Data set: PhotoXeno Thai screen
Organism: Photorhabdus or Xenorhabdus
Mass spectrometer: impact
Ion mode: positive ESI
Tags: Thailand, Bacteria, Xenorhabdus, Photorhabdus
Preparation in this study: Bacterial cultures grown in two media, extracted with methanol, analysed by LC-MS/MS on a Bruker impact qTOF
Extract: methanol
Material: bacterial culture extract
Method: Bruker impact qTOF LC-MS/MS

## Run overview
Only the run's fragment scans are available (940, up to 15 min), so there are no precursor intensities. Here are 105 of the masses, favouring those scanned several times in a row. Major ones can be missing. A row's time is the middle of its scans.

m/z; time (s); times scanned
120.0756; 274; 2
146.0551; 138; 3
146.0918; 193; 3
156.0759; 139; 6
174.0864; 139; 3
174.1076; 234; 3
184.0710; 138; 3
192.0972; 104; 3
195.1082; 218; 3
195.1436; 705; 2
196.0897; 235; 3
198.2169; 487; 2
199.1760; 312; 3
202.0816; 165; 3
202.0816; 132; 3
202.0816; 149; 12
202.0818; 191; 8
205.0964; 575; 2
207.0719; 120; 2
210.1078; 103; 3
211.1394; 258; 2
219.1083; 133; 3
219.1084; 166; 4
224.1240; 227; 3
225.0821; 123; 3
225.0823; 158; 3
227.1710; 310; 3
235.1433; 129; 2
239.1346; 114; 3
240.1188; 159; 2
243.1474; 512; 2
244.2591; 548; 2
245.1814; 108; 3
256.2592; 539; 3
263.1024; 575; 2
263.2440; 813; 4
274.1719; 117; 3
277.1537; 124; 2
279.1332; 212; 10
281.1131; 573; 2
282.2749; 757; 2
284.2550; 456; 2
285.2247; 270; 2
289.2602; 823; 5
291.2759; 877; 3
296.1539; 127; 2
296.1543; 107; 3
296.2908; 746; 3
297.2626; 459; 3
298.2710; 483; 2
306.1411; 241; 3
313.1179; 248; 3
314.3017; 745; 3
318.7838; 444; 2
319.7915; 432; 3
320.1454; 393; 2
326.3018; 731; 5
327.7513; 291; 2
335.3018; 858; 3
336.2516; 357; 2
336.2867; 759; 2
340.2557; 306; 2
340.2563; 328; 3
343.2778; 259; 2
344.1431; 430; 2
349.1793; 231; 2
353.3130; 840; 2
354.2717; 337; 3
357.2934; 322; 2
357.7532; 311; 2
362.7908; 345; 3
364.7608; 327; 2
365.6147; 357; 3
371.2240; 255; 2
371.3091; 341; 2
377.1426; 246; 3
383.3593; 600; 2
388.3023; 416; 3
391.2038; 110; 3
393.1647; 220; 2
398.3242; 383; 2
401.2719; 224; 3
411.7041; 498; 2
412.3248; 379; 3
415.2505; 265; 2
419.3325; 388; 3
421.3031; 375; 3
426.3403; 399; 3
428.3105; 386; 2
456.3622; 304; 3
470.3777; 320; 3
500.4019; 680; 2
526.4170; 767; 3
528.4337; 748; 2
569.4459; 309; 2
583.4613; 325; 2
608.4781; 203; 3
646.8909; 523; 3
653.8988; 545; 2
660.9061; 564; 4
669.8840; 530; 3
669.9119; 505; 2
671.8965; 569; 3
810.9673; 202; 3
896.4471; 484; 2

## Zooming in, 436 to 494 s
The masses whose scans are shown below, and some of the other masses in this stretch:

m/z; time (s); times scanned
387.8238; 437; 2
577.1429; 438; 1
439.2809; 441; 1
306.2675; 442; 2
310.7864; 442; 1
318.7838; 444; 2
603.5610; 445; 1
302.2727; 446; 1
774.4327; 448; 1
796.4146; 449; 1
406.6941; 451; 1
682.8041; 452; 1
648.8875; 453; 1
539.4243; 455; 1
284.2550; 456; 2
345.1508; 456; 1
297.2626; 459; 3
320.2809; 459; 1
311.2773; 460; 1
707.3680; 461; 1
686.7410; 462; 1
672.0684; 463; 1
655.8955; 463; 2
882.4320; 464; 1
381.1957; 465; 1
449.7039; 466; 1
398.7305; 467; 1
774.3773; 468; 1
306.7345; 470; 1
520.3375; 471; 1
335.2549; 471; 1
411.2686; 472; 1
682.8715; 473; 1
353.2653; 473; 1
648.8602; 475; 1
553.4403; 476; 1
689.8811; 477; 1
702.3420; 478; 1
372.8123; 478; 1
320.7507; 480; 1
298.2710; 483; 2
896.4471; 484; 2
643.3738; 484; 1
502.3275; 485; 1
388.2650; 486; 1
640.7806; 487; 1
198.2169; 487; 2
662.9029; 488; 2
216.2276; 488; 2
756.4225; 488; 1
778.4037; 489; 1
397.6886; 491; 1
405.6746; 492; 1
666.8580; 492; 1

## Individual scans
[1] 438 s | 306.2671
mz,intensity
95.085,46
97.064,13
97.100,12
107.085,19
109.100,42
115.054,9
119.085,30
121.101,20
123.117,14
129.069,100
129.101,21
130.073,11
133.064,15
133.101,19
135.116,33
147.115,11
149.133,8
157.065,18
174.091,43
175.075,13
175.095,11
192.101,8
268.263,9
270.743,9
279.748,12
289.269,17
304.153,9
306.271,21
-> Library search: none. Formula: undetermined. Fragments with one fitting formula: 97.100 C7H13+.

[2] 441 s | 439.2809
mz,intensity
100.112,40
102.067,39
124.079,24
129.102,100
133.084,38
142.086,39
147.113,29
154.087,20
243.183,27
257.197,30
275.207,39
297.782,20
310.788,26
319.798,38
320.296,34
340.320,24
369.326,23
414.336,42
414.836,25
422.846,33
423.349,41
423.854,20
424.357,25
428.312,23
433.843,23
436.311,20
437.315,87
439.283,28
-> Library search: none. Formula: undetermined. Fragments with one fitting formula: 154.087 C8H12NO2+, 100.112 C6H14N+.

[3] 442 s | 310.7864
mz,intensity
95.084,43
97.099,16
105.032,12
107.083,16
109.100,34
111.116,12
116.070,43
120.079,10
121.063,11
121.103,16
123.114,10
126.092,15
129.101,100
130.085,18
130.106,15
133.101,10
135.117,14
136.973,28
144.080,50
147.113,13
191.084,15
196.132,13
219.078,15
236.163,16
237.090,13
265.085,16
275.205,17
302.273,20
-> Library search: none. Formula: undetermined. Fragments with one fitting formula: 97.099 C7H13+.

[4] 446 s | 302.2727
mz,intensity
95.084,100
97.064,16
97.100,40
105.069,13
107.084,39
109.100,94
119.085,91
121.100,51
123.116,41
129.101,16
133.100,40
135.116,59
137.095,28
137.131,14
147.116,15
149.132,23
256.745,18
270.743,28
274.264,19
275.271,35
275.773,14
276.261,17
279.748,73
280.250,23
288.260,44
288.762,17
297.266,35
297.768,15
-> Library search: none. Formula: undetermined. Fragments with one fitting formula: 97.100 C7H13+.

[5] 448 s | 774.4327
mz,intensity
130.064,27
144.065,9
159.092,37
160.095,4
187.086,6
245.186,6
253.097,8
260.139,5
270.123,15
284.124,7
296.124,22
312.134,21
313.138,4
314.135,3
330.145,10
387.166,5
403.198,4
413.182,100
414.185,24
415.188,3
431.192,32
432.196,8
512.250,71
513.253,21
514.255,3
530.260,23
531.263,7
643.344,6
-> Ion C38H60N7O10+, likely [M+H]+ of C38H59N7O10; structure open.
Assigned peaks: 530.260 C26H36N5O7+ | 187.086 C11H11N2O+ | 159.092 C10H11N2+ | 144.065 C6H10NO3+ | 130.064 C9H8N+

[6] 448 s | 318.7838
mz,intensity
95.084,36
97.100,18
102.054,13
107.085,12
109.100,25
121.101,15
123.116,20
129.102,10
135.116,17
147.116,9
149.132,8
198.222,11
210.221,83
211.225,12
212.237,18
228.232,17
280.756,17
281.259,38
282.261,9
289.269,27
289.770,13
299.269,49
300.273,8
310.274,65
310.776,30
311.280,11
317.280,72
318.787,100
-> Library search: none. Formula: undetermined. Fragments with one fitting formula: 102.054 C4H8NO2+, 97.100 C7H13+.

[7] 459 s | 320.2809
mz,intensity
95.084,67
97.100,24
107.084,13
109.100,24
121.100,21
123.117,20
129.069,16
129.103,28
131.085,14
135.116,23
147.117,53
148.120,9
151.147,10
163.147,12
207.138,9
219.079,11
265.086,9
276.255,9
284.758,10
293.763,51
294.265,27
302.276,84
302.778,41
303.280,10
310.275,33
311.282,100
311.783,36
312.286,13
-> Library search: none. Formula: undetermined. Fragments with one fitting formula: 97.100 C7H13+.

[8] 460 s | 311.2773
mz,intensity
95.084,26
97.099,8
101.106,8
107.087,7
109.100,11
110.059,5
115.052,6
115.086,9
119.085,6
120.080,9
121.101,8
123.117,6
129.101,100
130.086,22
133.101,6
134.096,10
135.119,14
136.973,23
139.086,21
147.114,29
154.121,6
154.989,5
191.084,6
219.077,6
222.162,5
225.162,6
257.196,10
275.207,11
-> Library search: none. Formula: undetermined. Fragments with one fitting formula: 123.117 C9H15+, 121.101 C9H13+, 115.086 C5H11N2O+, 107.087 C8H11+, 101.106 C5H13N2+, 97.099 C7H13+.

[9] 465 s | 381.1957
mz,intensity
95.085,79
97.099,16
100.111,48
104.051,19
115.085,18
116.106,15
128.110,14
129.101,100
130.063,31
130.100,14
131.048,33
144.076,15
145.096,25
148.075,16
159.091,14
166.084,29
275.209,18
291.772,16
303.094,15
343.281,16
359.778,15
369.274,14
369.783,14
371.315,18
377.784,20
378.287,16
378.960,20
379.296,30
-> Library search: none. Formula: undetermined. Fragments with one fitting formula: 115.085 C5H11N2O+, 100.111 C6H14N+, 97.099 C7H13+.

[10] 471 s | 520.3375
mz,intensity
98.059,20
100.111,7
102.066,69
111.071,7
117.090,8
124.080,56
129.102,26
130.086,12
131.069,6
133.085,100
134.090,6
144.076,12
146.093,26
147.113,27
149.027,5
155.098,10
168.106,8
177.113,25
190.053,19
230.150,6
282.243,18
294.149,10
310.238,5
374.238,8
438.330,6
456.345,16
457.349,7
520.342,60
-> Ion C25H50N3O6S+, likely [M+H]+ of C25H49N3O6S; structure open.
Assigned peaks: 520.342 C25H50N3O6S+ precursor | 456.345 C24H46N3O5+ loss of CH4OS | 310.238 C18H32NO3+ | 294.149 C11H24N3O4S+ | 282.243 C17H32NO2+ | 190.053 C7H12NO3S+ | 149.027 C5H9O3S+ | 147.113 C6H15N2O2+ | 144.076 C5H10N3O2+ | 131.069 C6H11O3+ | 130.086 C6H12NO2+ | 129.102 C6H13N2O+ | 117.090 C6H13O2+ | 102.066 C3H8N3O+ | 100.111 C6H14N+ | 98.059 C5H8NO+

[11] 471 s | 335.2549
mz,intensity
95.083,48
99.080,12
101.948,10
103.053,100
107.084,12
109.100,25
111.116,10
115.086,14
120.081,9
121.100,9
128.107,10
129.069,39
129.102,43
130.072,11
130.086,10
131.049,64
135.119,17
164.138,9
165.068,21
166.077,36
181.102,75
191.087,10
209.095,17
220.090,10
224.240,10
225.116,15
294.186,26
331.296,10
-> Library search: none. Formula candidates: C21H35O3+ 0.57. If C21H35O3+: fragment formulas: 181.102 C14H13+, 131.049 C9H7O+, 129.069 C10H9+, 121.100 C9H13+, 111.116 C8H15+, 109.100 C8H13+, 107.084 C8H11+, 103.053 C8H7+, 99.080 C6H11O+, 95.083 C7H11+.

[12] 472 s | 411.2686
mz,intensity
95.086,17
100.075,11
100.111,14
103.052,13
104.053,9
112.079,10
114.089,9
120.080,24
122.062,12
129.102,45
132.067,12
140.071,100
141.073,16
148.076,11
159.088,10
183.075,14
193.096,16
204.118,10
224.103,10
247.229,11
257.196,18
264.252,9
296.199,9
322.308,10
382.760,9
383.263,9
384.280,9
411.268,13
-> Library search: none. Formula: undetermined. Fragments with one fitting formula: 100.111 C6H14N+, 95.086 C7H11+.

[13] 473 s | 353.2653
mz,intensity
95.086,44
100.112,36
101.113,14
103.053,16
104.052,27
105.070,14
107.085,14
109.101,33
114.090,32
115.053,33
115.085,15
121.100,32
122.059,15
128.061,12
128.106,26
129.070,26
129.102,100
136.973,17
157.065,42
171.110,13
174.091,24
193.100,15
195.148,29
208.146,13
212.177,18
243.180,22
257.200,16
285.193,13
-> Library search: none. Formula: undetermined. Fragments with one fitting formula: 115.085 C5H11N2O+, 100.112 C6H14N+, 95.086 C7H11+.

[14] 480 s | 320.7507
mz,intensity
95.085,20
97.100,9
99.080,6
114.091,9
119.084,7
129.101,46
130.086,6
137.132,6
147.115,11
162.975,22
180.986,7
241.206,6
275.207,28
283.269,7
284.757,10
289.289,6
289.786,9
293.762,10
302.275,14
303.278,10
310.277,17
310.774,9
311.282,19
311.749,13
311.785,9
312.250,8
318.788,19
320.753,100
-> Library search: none. Formula: undetermined. Fragments with one fitting formula: 97.100 C7H13+.

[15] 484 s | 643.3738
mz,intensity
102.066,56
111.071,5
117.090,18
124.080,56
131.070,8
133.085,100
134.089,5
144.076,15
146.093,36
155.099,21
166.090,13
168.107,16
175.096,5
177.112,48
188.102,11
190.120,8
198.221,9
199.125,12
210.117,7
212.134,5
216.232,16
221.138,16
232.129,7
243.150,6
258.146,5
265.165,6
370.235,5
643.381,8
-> Ion C33H51N6O7+, likely [M+H]+ of C33H50N6O7; structure open. This scan alone may not settle the call.
Assigned peaks: 643.381 C33H51N6O7+ precursor | 243.150 C15H19N2O+ | 232.129 C9H18N3O4+ | 216.232 C13H30NO+ | 212.134 C5H18N5O4+ | 210.117 C5H16N5O4+ | 198.221 C13H28N+ | 188.102 C7H14N3O3+ | 144.076 C5H10N3O2+ | 131.070 C6H11O3+ | 117.090 C6H13O2+ | 102.066 C3H8N3O+

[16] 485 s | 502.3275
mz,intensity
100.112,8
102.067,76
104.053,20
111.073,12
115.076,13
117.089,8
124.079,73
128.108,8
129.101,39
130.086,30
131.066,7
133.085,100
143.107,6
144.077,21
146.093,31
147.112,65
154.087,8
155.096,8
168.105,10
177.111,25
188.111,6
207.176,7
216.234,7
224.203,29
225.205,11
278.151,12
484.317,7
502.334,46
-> Ion C25H48N3O5S+, likely [M+H]+ of C25H47N3O5S; structure open. This scan alone may not settle the call.
Assigned peaks: 502.334 C25H48N3O5S+ precursor | 484.317 C25H46N3O4S+ loss of H2O | 278.151 C11H24N3O3S+ | 188.111 C9H18NOS+ | 154.087 C8H12NO2+ | 147.112 C6H15N2O2+ | 144.077 C5H10N3O2+ | 143.107 C8H15O2+ | 130.086 C6H12NO2+ | 129.101 C6H13N2O+ | 128.108 C7H14NO+ | 115.076 C6H11O2+ | 104.053 C4H10NS+ | 100.112 C6H14N+

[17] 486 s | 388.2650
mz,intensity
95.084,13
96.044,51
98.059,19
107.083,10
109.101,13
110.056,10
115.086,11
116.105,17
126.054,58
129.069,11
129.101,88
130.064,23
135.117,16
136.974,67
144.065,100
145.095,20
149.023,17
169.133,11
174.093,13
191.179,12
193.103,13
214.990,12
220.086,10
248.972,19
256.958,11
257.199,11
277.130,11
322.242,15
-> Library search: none. Formula: undetermined. Fragments with one fitting formula: 145.095 C6H13N2O2+, 135.117 C10H15+, 115.086 C5H11N2O+.

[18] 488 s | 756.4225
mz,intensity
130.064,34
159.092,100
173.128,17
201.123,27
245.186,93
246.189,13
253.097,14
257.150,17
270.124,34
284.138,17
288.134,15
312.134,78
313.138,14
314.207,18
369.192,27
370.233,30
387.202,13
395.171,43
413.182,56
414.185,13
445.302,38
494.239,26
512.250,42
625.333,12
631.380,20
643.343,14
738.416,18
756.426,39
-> Tentatively CCC(C)C1NC(=O)C(C(C)C)NC(=O)C(C(C)O)NC(=O)C(Cc2c[nH]c3ccccc23)NC(=O)C(NC(C)=O)C(C)OC(=O)C(CC(C)C)NC1=O or a related isomer (C38H57N7O9, [M+H]+).
Assigned peaks: 756.426 C38H58N7O9+ precursor | 738.416 C38H56N7O8+ loss of H2O | 512.250 C26H34N5O6+ | 284.138 C16H18N3O2+ | 201.123 C9H17N2O3+ | 173.128 C8H17N2O2+ | 159.092 C10H11N2+ | 130.064 C9H8N+
Candidates for C38H57N7O9 [M+H]+, with the chance of each: CCC(C)C1NC(=O)C(C(C)C)NC(=O)C(C(C)O)NC(=O)C(Cc2c[nH]c3ccccc23)NC(=O)C(NC(C)=O)C(C)OC(=O)C(CC(C)C)NC1=O, p=38% | something else, p=62%

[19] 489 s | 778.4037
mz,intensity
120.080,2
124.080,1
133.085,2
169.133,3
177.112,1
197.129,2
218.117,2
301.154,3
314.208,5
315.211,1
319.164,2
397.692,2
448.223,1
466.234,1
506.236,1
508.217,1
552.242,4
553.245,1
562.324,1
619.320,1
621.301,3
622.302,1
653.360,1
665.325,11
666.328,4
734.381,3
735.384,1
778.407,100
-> Appears at about the same time as scan 18, and together they fit one molecule, C38H57N7O9, as [M+H]+ there and [M+Na]+ here. Tentatively CCC(C)C1NC(=O)C(C(C)C)NC(=O)C(C(C)O)NC(=O)C(Cc2c[nH]c3ccccc23)NC(=O)C(NC(C)=O)C(C)OC(=O)C(CC(C)C)NC1=O or a related isomer (C38H57N7O9, [M+Na]+). This ion alone may not settle the call.
Assigned peaks: 778.407 C38H57N7NaO9+ precursor | 218.117 C13H16NO2+ | 169.133 C9H17N2O+ | 120.080 C8H10N+

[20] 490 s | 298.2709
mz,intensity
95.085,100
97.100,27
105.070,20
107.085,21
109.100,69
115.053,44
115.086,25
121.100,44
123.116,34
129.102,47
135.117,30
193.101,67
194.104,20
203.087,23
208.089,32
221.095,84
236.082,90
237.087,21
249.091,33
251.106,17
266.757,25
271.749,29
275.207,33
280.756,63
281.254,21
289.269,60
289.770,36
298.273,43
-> Best ion formula, uncertain: C18H36NO2+. Some main peaks are unassigned, so the spectrum may be mixed.

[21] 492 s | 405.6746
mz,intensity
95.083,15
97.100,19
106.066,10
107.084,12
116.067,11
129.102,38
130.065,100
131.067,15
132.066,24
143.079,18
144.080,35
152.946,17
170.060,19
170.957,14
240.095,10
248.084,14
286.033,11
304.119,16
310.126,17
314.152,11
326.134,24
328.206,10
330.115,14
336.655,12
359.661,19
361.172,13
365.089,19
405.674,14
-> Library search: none. Formula: undetermined. Fragments with one fitting formula: 144.080 C10H10N+, 97.100 C7H13+.

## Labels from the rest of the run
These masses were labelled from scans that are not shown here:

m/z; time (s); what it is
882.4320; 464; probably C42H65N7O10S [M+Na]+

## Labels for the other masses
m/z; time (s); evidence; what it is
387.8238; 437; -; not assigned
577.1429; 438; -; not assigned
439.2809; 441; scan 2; not assigned
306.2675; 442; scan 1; not assigned
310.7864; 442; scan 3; not assigned
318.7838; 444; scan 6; not assigned
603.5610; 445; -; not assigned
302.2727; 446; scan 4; not assigned
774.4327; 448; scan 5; probably C38H59N7O10 [M+H]+
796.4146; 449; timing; probably [M+Na]+ of the molecule that gives 774.4327 (C38H59N7O10)
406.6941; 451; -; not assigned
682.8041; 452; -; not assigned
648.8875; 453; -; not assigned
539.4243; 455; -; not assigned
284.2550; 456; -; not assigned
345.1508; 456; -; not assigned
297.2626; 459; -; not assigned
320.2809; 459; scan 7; not assigned
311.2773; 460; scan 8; not assigned
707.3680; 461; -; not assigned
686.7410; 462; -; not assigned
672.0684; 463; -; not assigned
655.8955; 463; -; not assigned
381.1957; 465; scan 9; not assigned
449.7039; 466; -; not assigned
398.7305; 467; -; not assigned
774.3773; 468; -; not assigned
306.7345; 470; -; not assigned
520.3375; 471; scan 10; probably C25H49N3O6S [M+H]+
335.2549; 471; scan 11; not assigned
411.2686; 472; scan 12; not assigned
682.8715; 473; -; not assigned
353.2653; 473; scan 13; not assigned
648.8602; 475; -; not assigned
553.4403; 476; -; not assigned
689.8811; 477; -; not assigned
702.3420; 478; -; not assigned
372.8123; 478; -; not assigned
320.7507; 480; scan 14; not assigned
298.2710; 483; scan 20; tentatively C18H36NO2+ (the spectrum may be mixed)
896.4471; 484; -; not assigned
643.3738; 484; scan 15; probably C33H50N6O7 [M+H]+
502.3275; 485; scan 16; probably C25H47N3O5S [M+H]+
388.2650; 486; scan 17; not assigned
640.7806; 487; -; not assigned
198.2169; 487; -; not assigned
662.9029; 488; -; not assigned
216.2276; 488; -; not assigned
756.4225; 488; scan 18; tentatively CCC(C)C1NC(=O)C(C(C)C)NC(=O)C(C(C)O)NC(=O)C(Cc2c[nH]c3ccccc23)NC(=O)C(NC(C)=O)C(C)OC(=O)C(CC(C)C)NC1=O or an isomer, C38H57N7O9 [M+H]+
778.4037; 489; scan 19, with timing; probably [M+Na]+ of the molecule that gives 756.4225 (C38H57N7O9)
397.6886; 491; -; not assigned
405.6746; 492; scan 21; not assigned
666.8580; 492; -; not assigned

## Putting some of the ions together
- At 448 s, 2 masses probably come from one molecule, C38H59N7O10: 774.4327 [M+H]+ and 796.4146 [M+Na]+.
- At 488 s, 2 masses probably come from one molecule, tentatively CCC(C)C1NC(=O)C(C(C)C)NC(=O)C(C(C)O)NC(=O)C(Cc2c[nH]c3ccccc23)NC(=O)C(NC(C)=O)C(C)OC(=O)C(CC(C)C)NC1=O or an isomer (C38H57N7O9): 756.4225 [M+H]+ and 778.4037 [M+Na]+.